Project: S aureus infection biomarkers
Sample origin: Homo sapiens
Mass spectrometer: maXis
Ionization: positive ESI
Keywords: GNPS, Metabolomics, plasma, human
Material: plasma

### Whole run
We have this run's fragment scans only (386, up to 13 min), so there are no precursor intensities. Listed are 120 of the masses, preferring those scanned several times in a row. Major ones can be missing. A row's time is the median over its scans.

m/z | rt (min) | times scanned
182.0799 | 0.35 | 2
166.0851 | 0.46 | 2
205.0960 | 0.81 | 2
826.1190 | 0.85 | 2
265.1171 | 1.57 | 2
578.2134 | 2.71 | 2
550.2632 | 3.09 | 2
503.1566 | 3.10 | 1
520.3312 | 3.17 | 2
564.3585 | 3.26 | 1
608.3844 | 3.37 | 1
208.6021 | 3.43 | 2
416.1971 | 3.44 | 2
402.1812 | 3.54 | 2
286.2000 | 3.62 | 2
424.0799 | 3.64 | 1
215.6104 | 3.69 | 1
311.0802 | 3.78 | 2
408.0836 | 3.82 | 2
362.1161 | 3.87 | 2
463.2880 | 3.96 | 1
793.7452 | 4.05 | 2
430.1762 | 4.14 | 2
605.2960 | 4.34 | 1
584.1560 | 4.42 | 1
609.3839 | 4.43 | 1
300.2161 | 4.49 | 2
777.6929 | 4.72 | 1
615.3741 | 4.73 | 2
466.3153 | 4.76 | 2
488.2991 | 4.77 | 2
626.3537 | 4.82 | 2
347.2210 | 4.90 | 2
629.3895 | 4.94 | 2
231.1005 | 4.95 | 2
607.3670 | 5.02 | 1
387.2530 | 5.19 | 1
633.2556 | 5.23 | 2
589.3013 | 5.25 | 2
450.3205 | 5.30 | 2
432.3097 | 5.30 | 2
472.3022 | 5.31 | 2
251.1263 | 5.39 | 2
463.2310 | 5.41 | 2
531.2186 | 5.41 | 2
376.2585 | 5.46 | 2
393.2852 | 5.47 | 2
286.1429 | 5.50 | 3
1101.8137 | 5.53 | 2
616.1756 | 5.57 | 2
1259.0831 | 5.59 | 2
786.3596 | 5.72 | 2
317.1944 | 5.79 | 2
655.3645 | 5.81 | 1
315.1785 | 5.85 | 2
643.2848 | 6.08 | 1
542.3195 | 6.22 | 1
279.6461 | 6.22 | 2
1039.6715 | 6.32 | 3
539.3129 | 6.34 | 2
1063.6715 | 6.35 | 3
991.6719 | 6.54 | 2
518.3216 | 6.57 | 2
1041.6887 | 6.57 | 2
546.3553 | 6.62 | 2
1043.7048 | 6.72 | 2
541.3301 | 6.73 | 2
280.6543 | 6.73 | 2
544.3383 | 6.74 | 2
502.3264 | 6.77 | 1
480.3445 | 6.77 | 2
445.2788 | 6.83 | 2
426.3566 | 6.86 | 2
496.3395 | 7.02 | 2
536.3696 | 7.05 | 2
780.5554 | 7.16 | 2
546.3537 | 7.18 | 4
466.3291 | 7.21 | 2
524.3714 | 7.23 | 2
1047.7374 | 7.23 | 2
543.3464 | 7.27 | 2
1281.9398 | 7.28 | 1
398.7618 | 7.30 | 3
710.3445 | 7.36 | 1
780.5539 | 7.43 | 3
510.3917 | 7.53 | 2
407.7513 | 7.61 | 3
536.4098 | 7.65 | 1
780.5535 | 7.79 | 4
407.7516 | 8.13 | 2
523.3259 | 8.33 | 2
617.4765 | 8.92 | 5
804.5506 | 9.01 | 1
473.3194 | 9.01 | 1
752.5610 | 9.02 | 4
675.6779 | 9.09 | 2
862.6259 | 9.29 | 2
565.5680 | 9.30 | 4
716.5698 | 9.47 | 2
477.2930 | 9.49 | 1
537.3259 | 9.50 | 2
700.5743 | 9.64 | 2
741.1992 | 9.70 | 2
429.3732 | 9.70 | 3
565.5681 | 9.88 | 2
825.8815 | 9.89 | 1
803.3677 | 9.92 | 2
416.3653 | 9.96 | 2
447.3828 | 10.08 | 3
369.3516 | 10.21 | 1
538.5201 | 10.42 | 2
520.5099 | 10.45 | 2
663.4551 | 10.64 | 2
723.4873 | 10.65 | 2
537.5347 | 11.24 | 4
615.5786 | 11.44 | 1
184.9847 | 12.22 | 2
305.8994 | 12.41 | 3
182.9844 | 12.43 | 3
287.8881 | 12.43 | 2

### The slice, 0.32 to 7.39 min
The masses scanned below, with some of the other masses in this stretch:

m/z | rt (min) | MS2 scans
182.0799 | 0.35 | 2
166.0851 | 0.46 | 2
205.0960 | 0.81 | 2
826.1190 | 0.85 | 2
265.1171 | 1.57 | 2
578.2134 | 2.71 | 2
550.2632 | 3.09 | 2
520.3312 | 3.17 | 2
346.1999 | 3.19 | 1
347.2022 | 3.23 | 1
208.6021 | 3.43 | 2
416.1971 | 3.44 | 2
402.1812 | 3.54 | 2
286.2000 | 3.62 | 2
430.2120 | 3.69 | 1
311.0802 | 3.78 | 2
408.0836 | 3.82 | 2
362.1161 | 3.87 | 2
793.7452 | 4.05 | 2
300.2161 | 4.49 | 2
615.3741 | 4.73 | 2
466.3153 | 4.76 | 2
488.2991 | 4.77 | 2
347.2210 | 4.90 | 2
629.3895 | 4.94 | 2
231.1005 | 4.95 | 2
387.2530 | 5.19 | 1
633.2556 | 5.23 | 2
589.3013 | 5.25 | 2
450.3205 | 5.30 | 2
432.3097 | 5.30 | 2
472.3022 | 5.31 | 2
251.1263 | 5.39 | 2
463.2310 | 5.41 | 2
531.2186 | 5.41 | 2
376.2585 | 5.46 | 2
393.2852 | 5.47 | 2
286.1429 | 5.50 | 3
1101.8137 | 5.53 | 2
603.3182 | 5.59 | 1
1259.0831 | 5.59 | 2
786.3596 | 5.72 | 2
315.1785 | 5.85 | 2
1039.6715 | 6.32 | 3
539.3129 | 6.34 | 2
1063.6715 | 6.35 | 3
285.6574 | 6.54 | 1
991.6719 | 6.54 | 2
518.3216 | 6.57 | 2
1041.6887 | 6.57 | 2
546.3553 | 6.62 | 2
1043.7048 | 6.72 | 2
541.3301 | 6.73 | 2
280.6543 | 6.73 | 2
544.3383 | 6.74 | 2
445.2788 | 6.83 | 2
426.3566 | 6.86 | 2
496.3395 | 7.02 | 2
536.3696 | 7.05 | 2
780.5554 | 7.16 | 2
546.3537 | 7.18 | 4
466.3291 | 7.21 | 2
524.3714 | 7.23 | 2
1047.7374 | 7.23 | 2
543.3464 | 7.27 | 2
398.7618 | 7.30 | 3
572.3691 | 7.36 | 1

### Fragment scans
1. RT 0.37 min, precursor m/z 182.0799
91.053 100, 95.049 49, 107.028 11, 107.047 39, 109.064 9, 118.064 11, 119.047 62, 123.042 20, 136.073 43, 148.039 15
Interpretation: C9H11NO3, seen as [M+H]+. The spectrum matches Tyrosine, NC(Cc1ccc(O)cc1)C(=O)O (MSI level 2). The isomer 3-Hydroxyphenylalanine (NC(Cc1cccc(O)c1)C(=O)O) fits about as well. Compound class: Organic acids and derivatives / Carboxylic acids and derivatives.
Assigned peaks: 91.053: C7H7+ | 95.049: C6H7O+ | 107.047: C7H7O+ | 119.047: C8H7O+

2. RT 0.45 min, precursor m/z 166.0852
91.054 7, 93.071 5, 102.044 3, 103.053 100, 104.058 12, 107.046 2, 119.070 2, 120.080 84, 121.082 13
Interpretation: C9H11NO2, seen as [M+H]+. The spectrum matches Phenylalanine, NC(Cc1ccccc1)C(=O)O (MSI level 2). Belongs to Carboxylic acids and derivatives.
Assigned peaks: 91.054: C7H7+ benzyl/tropylium | 93.071: C7H9+ (*Cc1ccccc1) | 103.053: C8H7+ | 120.080: C8H10N+ phenylalanine immonium

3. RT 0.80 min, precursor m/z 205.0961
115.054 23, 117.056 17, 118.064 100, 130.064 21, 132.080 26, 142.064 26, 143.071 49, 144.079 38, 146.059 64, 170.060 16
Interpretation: C11H12N2O2, seen as [M+H]+. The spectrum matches Tryptophan, NC(Cc1c[nH]c2ccccc12)C(=O)O (MSI level 2).
Assigned peaks: 115.054: C9H7+ | 118.064: C8H8N+ (*c1c[nH]c2ccccc12) | 130.064: C9H8N+ indolylmethyl (quinolinium) | 132.080: C9H10N+ (*Cc1c[nH]c2ccccc12) | 142.064: C10H8N+ | 144.079: C10H10N+ | 146.059: C9H8NO+ | 170.060: C11H8NO+

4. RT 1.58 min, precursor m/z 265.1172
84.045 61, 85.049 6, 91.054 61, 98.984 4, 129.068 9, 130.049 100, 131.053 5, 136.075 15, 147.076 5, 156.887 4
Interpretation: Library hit: Phenylacetylglutamine; C13H16N2O4; [M+H]+; NC(=O)CCC(NC(=O)Cc1ccccc1)C(=O)O. (Organic acids and derivatives / Carboxylic acids and derivatives).
Assigned peaks: 84.045: C4H6NO+ | 91.054: C7H7+ benzyl/tropylium | 129.068: C10H9+ | 130.049: C5H8NO3+ (*C(CCC(N)=O)C(=O)O) | 136.075: C8H10NO+ (*NC(=O)Cc1ccccc1) | 147.076: C5H11N2O3+ (*NC(CCC(N)=O)C(=O)O)

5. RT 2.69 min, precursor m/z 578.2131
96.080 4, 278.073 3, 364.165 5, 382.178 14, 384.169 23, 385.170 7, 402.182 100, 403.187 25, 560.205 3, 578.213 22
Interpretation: Mass differences fit C6H8O6 to 402.182. Formula candidates: C28H37NO10P+, score 0.41.

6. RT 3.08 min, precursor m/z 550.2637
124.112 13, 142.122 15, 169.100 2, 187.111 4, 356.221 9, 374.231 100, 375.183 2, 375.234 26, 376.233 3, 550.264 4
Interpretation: Tentative composition C28H40NO10+. (p = 0.72).
Assigned peaks: 124.112: C8H14N+ | 142.122: C8H16NO+ | 187.111: C13H15O+ | 356.221: C22H30NO3+ | 374.231: C22H32NO4+ | 550.264: precursor

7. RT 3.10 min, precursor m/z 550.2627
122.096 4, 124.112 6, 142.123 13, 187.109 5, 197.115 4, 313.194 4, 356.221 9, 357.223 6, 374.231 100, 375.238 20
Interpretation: Tentative composition C28H40NO10+. (p = 0.72).
Assigned peaks: 124.112: C8H14N+ | 142.123: C8H16NO+ | 187.109: C13H15O+ | 356.221: C22H30NO3+ | 357.223: C19H33O6+ | 374.231: C22H32NO4+ | 375.238: C19H35O7+

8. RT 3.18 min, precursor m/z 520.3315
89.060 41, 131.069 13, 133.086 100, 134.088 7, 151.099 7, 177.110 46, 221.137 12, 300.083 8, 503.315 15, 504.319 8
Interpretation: Level 3: C22H46O12 | [M+NH4]+ | undecaethylene glycol or isomer | C(COCCO)OCCOCCOCCOCCOCCOCCOCCOCCOCCO.
Assigned peaks: 89.060: C4H9O2+ | 131.069: C6H11O3+ | 133.086: C6H13O3+ | 177.110: C8H17O4+ | 221.137: C10H21O5+

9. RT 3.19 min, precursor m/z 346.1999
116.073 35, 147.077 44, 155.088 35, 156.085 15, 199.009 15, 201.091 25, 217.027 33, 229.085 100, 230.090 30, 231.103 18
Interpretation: Tentative composition C20H28NO4+. Some main peaks are unassigned, so the spectrum may be mixed.

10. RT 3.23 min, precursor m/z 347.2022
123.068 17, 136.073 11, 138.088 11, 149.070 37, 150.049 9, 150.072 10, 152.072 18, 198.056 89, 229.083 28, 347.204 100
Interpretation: Tentative composition C20H28NO4+. The selected precursor is its M+1 isotope peak.

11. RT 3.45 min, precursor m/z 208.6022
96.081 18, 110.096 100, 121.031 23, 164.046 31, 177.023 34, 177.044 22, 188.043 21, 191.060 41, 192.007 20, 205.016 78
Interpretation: No confident match or formula.

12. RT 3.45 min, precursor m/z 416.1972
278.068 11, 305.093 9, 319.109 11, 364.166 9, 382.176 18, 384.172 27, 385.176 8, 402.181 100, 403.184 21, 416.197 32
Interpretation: Reads as iron adduct ion (FeC18H36N2O5+). (p = 0.62)

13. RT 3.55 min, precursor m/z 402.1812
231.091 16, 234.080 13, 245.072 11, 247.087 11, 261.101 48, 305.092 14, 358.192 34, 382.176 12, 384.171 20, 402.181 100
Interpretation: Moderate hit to moxifloxacin, COc1c(N2CC3CCCNC3C2)c(F)cc2c(=O)c(C(=O)O)cn(C3CC3)c12; C21H24FN3O4 as [M+H]+. The formula is firmer than the structure. Belongs to Quinolines and derivatives.
Assigned peaks: 231.091: C13H12FN2O+ | 245.072: C13H10FN2O2+ | 247.087: C13H12FN2O2+ | 261.101: C14H14FN2O2+ | 305.092: C15H14FN2O4+ | 358.192: C20H25FN3O2+ | 382.176: C21H24N3O4+ | 384.171: C21H23FN3O3+ | 402.181: precursor

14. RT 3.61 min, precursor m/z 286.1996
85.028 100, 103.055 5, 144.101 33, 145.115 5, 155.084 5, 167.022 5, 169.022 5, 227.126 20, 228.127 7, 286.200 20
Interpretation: Fragments are those of a acylcarnitine. Mass fits CAR 8:1, C15H27NO4, as [M+H]+. The chain is known only by its carbons and double bonds.
Assigned peaks: 85.028: C4H5O2+ | 103.055: C8H7+ | 144.101: C7H14NO2+ | 155.084: C12H11+ | 227.126: C12H19O4+ | 286.200: precursor

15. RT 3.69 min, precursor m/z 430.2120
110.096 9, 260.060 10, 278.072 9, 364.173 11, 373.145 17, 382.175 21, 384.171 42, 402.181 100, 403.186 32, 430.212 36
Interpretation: Mass differences fit C2H4 to 402.181, C2H6O to 384.171. Low-mass fragments fit 110.096 C7H12N+.

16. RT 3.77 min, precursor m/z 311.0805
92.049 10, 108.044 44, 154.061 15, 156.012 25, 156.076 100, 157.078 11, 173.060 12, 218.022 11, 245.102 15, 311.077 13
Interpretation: Likely Sulfadimethoxine, COc1cc(NS(=O)(=O)c2ccc(N)cc2)nc(OC)n1 (C12H14N4O4S, [M+H]+). (p = 0.77). Class: Benzene and substituted derivatives.
Structure candidates for C12H14N4O4S [M+H]+, most likely first: Sulfadimethoxine, COc1cc(NS(=O)(=O)c2ccc(N)cc2)nc(OC)n1: 0.77 | sulphamoprine, COc1cc(OC)nc(NS(=O)(=O)c2ccc(N)cc2)n1: 0.09 | Sulfadoxine, COc1ncnc(NS(=O)(=O)c2ccc(N)cc2)c1OC: 0.05 | not listed: 0.09
Assigned peaks: 92.049: C6H6N+ (*c1ccc(N)cc1) | 108.044: C6H6NO+ | 154.061: C6H8N3O2+ (*Nc1cc(OC)nc(OC)n1) | 156.012: C6H6NO2S+ (*S(=O)(=O)c1ccc(N)cc1) | 156.076: C6H10N3O2+ (*Nc1cc(OC)nc(OC)n1) | 218.022: C6H8N3O4S+ (*S(=O)(=O)Nc1cc(OC)nc(OC)n1) | 245.102: C12H13N4O2+ | 311.077: precursor

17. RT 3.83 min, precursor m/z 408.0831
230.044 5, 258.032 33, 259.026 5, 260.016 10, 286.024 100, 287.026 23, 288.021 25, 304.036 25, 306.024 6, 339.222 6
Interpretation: C19H19ClNO7+; most likely C19H18ClNO7 as [M+H]+. No structure assigned. (p = 0.83). Class: Benzene and substituted derivatives.
Structure candidates for C19H18ClNO7 [M+H]+, most likely first: CCOC(=O)c1c(COCC(=O)O)nc(C)c(C(=O)O)c1-c1ccccc1Cl: 0.50 | not listed: 0.50
Assigned peaks: 230.044: C12H8NO4+ | 258.032: C14H9ClNO2+ | 286.024: C15H9ClNO3+ | 304.036: C15H11ClNO4+

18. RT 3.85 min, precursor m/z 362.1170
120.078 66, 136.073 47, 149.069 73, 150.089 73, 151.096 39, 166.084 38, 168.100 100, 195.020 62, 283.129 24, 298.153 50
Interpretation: Formula C17H19N3O4S, ion [M+H]+. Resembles Omeprazole sulfone (COc1ccc2[nH]c(S(=O)(=O)Cc3ncc(C)c(OC)c3C)nc2c1) but not peak for peak; possibly an isomer.
Assigned peaks: 166.084: C9H12NO2+ | 168.100: C9H14NO2+ | 298.153: C17H20N3O2+

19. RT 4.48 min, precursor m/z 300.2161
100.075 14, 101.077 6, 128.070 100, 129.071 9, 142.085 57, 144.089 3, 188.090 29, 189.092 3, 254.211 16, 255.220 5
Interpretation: C16H30NO4+; most likely C16H29NO4 as [M+H]+. No structure assigned. (p = 0.98). Class: Carboxylic acids and derivatives.
Structure candidates for C16H29NO4 [M+H]+, most likely first: 4-(2-ethylhexoxy)-4-oxo-2-pyrrolidin-1-ylbutanoic acid, CCCCC(CC)COC(=O)CC(C(=O)O)N1CCCC1: 0.22 | CCCCC(CC)COC(=O)CCN1CCCC1C(=O)O (in silico): 0.08 | not listed: 0.70
Assigned peaks: 100.075: C5H10NO+ | 128.070: C6H10NO2+ | 142.085: C7H12NO2+ | 188.090: C8H14NO4+ | 254.211: C15H28NO2+

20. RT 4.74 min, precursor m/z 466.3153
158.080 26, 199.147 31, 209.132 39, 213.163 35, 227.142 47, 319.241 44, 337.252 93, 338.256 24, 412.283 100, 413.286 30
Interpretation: Tentative: glycocholic acid (C26H43NO6, [M+H]+), CC(CCC(=O)NCC(=O)O)C1CCC2C3C(O)CC4CC(O)CCC4(C)C3CC(O)C12C, or a close isomer. Alternative with the same formula: glycohyocholic acid (CC(CCC(=O)NCC(=O)O)C1CCC2C3C(O)C(O)C4CC(O)CCC4(C)C3CCC12C). Class: Steroids and steroid derivatives.
Assigned peaks: 158.080: C7H12NO3+ | 199.147: C15H19+ | 209.132: C16H17+ | 213.163: C16H21+ | 227.142: C16H19O+ | 319.241: C24H31+ | 337.252: C24H33O+ | 412.283: C26H38NO3+

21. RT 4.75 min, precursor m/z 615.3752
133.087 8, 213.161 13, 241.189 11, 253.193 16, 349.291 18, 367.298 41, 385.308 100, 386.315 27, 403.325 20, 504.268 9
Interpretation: C32H55O11+; most likely C32H54O11 as [M+H]+. No structure assigned. This scan alone may not settle the call. (p = 0.75).
Assigned peaks: 253.193: C19H25+ | 349.291: C19H41O5+ | 385.308: C26H41O2+

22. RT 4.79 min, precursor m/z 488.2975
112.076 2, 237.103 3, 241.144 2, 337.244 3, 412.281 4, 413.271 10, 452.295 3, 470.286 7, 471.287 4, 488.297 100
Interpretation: Comes out with scan 20, and together they fit one molecule, C26H43NO6, as [M+H]+ there and [M+Na]+ here. Tentatively glycocholic acid, CC(CCC(=O)NCC(=O)O)C1CCC2C3C(O)CC4CC(O)CCC4(C)C3CC(O)C12C (C26H43NO6, [M+Na]+). (p = 0.56). Class: Steroids and steroid derivatives.
Structure candidates for C26H43NO6 [M+Na]+, most likely first: glycocholic acid, CC(CCC(=O)NCC(=O)O)C1CCC2C3C(O)CC4CC(O)CCC4(C)C3CC(O)C12C: 0.56 | CC(CCC(=O)NCC(=O)O)C1CCC2C3CC(O)C4CC(O)CCC4(C)C3CC(O)C12C: 0.04 | not listed: 0.40
Assigned peaks: 112.076: C6H10NO+ | 241.144: C13H21O4+ | 470.286: C26H41NNaO5+ | 488.297: precursor

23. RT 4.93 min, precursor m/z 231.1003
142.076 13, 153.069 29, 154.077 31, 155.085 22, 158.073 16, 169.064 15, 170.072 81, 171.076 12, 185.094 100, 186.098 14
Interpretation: C14H15O3+; most likely C14H14O3 as [M+H]+. No structure assigned. (p = 0.97).
Assigned peaks: 153.069: C12H9+ | 155.085: C12H11+ | 169.064: C12H9O+ | 185.094: C13H13O+

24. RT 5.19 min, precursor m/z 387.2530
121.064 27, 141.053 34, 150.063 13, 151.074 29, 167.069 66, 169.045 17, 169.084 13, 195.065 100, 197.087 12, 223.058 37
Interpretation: Tentative composition C24H35O4+. (p = 0.54).
Assigned peaks: 121.064: C8H9O+ | 141.053: C7H9O3+ | 151.074: C9H11O2+ | 167.069: C9H11O3+ | 169.084: C9H13O3+ | 195.065: C10H11O4+

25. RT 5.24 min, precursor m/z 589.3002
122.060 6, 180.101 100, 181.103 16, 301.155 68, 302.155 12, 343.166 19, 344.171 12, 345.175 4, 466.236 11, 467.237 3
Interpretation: C33H41N4O6+; most likely C33H40N4O6 as [M+H]+. No structure assigned. (p = 0.96).
Structure candidates for C33H40N4O6 [M+H]+, most likely first: C=CC1=C(C)C(Cc2[nH]c(Cc3[nH]c(CC4NC(=O)C(C)=C4C=C)c(C)c3CCC(=O)O)c(CCC(=O)O)c2C)NC1=O: 0.40 | C=CC1=C(C)C(Cc2[nH]c(Cc3[nH]c(CC4NC(=O)C(C=C)=C4C)c(C)c3CCC(=O)O)c(CCC(=O)O)c2C)NC1=O (in silico): 0.03 | not listed: 0.57
Assigned peaks: 122.060: C7H8NO+ | 180.101: C10H14NO2+ | 302.155: C21H20NO+ | 466.236: C31H32NO3+

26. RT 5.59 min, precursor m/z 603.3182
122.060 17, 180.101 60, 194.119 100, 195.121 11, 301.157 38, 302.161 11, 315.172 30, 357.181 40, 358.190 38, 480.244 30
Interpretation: C34H43N4O6+; most likely C34H42N4O6 as [M+H]+. No structure assigned. (p = 0.88). Class: Tetrapyrroles and derivatives.
Structure candidates for C34H42N4O6 [M+H]+, most likely first: C=CC1=C(C)C(Cc2[nH]c(Cc3[nH]c(CC4NC(=O)C(C)=C4C=C)c(C)c3CCC(=O)O)c(CCC(=O)OC)c2C)NC1=O (in silico): 0.06 | C=CC1=C(C)C(Cc2[nH]c(Cc3[nH]c(CC4NC(=O)C(C)=C4C=C)c(C)c3CCC(=O)OC)c(CCC(=O)O)c2C)NC1=O (in silico): 0.05 | C=CC1=C(C)C(Cc2[nH]c(Cc3[nH]c(CC4NC(=O)C(C=C)=C4C)c(C)c3CCC(=O)OC)c(CCC(=O)O)c2C)NC1=O (in silico): 0.03 | not listed: 0.86
Assigned peaks: 122.060: C7H8NO+ | 180.101: C10H14NO2+ | 301.157: C22H21O+ | 315.172: C23H23O+ | 358.190: C23H24N3O+ | 480.244: C27H34N3O5+

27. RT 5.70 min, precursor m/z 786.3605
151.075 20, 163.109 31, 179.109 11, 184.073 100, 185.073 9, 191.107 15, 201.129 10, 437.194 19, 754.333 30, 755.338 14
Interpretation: Mass differences fit CH4O to 754.333.

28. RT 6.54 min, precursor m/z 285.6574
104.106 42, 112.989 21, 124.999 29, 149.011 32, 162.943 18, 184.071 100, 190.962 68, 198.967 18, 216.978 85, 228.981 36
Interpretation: Unassigned.

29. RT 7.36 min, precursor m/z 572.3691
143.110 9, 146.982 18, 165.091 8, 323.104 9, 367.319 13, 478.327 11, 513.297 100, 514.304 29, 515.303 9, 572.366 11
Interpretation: C28H56NNaO7P+; most likely C28H56NO7P as [M+Na]+. No structure assigned. (p = 0.90). Class: Glycerophospholipids. This scan alone may not settle the call.
Assigned peaks: 146.982: C2H5NaO4P+ | 165.091: C10H13O2+ | 513.297: C25H47NaO7P+ | 572.366: precursor

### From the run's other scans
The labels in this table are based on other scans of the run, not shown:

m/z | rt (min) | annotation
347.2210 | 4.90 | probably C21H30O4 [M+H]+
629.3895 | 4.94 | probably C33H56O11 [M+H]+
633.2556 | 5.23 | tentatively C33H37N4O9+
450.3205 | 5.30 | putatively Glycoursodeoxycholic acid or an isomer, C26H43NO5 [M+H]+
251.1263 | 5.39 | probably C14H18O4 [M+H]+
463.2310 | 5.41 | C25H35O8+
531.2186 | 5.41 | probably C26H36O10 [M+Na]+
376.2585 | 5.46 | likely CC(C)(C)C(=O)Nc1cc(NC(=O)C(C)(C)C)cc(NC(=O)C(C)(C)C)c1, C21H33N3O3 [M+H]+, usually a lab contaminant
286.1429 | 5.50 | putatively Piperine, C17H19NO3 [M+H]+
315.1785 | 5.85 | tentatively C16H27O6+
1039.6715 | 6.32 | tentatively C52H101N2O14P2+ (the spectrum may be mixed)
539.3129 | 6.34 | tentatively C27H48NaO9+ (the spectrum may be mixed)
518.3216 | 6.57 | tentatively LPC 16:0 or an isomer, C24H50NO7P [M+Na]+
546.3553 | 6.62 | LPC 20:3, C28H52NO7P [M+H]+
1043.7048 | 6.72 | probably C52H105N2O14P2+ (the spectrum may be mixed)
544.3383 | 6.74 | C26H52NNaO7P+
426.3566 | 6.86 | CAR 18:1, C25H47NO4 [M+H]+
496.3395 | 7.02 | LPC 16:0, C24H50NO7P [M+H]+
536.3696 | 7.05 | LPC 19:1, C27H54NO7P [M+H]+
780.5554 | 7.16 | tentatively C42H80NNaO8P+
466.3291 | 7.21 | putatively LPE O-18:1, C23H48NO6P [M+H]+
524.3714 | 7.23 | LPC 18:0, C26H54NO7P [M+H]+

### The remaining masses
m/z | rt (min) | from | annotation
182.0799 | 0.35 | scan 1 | putatively Tyrosine or an isomer, C9H11NO3 [M+H]+
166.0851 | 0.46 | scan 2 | putatively Phenylalanine, C9H11NO2 [M+H]+
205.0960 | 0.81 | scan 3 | putatively Tryptophan, C11H12N2O2 [M+H]+
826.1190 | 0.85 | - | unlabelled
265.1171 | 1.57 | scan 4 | putatively Phenylacetylglutamine, C13H16N2O4 [M+H]+
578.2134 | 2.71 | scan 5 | unlabelled
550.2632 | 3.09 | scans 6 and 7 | tentatively C28H40NO10+
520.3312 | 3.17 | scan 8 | tentatively undecaethylene glycol or an isomer, C22H46O12 [M+NH4]+, usually a lab contaminant
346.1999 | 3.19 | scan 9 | tentatively C20H28NO4+ (the spectrum may be mixed)
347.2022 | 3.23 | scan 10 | perhaps an isotope peak of C20H28NO4+
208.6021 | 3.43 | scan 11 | unlabelled
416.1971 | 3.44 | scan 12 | probably an iron adduct ion
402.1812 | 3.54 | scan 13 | tentatively moxifloxacin or an isomer, C21H24FN3O4 [M+H]+
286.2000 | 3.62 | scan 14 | CAR 8:1, C15H27NO4 [M+H]+
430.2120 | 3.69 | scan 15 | unlabelled
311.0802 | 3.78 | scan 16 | likely Sulfadimethoxine, C12H14N4O4S [M+H]+, often an added standard
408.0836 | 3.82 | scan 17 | probably C19H18ClNO7 [M+H]+
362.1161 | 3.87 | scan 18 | tentatively Omeprazole sulfone or an isomer, C17H19N3O4S [M+H]+
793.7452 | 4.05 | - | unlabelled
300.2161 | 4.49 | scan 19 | probably C16H29NO4 [M+H]+
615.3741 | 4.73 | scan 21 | probably C32H54O11 [M+H]+
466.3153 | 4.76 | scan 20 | tentatively glycocholic acid or an isomer, C26H43NO6 [M+H]+
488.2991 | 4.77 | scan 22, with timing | probably [M+Na]+ of the molecule that gives 466.3153 (tentatively glycocholic acid or an isomer)
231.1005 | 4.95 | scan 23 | probably C14H14O3 [M+H]+
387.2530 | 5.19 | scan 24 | tentatively C24H35O4+
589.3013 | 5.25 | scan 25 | probably C33H40N4O6 [M+H]+
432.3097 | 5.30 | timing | probably [M+H-H2O]+ of the molecule that gives 450.3205 (putatively Glycoursodeoxycholic acid or an isomer)
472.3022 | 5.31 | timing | probably [M+Na]+ of the molecule that gives 450.3205 (putatively Glycoursodeoxycholic acid or an isomer)
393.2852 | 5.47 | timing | probably [M+NH4]+ of the molecule that gives 376.2585 (C21H33N3O3), usually a lab contaminant
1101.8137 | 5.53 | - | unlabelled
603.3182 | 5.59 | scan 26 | probably C34H42N4O6 [M+H]+
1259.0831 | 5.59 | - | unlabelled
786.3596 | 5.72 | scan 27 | unlabelled
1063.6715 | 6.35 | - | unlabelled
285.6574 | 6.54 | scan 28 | unlabelled
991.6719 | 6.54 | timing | probably [2M+H]+ of the molecule that gives 518.3216 (tentatively LPC 16:0 or an isomer)
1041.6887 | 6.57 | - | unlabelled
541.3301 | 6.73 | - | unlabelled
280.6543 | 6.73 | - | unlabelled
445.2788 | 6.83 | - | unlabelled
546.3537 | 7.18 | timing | probably [M+Na]+ of the molecule that gives 524.3714 (LPC 18:0)
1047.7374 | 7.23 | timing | probably [2M+H]+ of the molecule that gives 524.3714 (LPC 18:0)
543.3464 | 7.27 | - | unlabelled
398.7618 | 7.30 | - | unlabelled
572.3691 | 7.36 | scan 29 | probably C28H56NO7P [M+Na]+

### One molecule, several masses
- At 4.76 min, 2 masses probably come from one molecule, tentatively glycocholic acid or an isomer (C26H43NO6): 466.3153 [M+H]+ and 488.2991 [M+Na]+.
- At 5.30 min, 3 masses probably come from one molecule, putatively Glycoursodeoxycholic acid or an isomer (C26H43NO5): 450.3205 [M+H]+, 472.3022 [M+Na]+ and 432.3097 [M+H-H2O]+.
- At 5.46 min, 2 masses probably come from one molecule, likely CC(C)(C)C(=O)Nc1cc(NC(=O)C(C)(C)C)cc(NC(=O)C(C)(C)C)c1 (C21H33N3O3), usually a lab contaminant: 376.2585 [M+H]+ and 393.2852 [M+NH4]+.
- At 6.57 min, 2 masses probably come from one molecule, tentatively LPC 16:0 or an isomer (C24H50NO7P): 518.3216 [M+Na]+ and 991.6719 [2M+H]+.
- At 7.23 min, 3 masses probably come from one molecule, LPC 18:0 (C26H54NO7P): 524.3714 [M+H]+, 546.3537 [M+Na]+ and 1047.7374 [2M+H]+.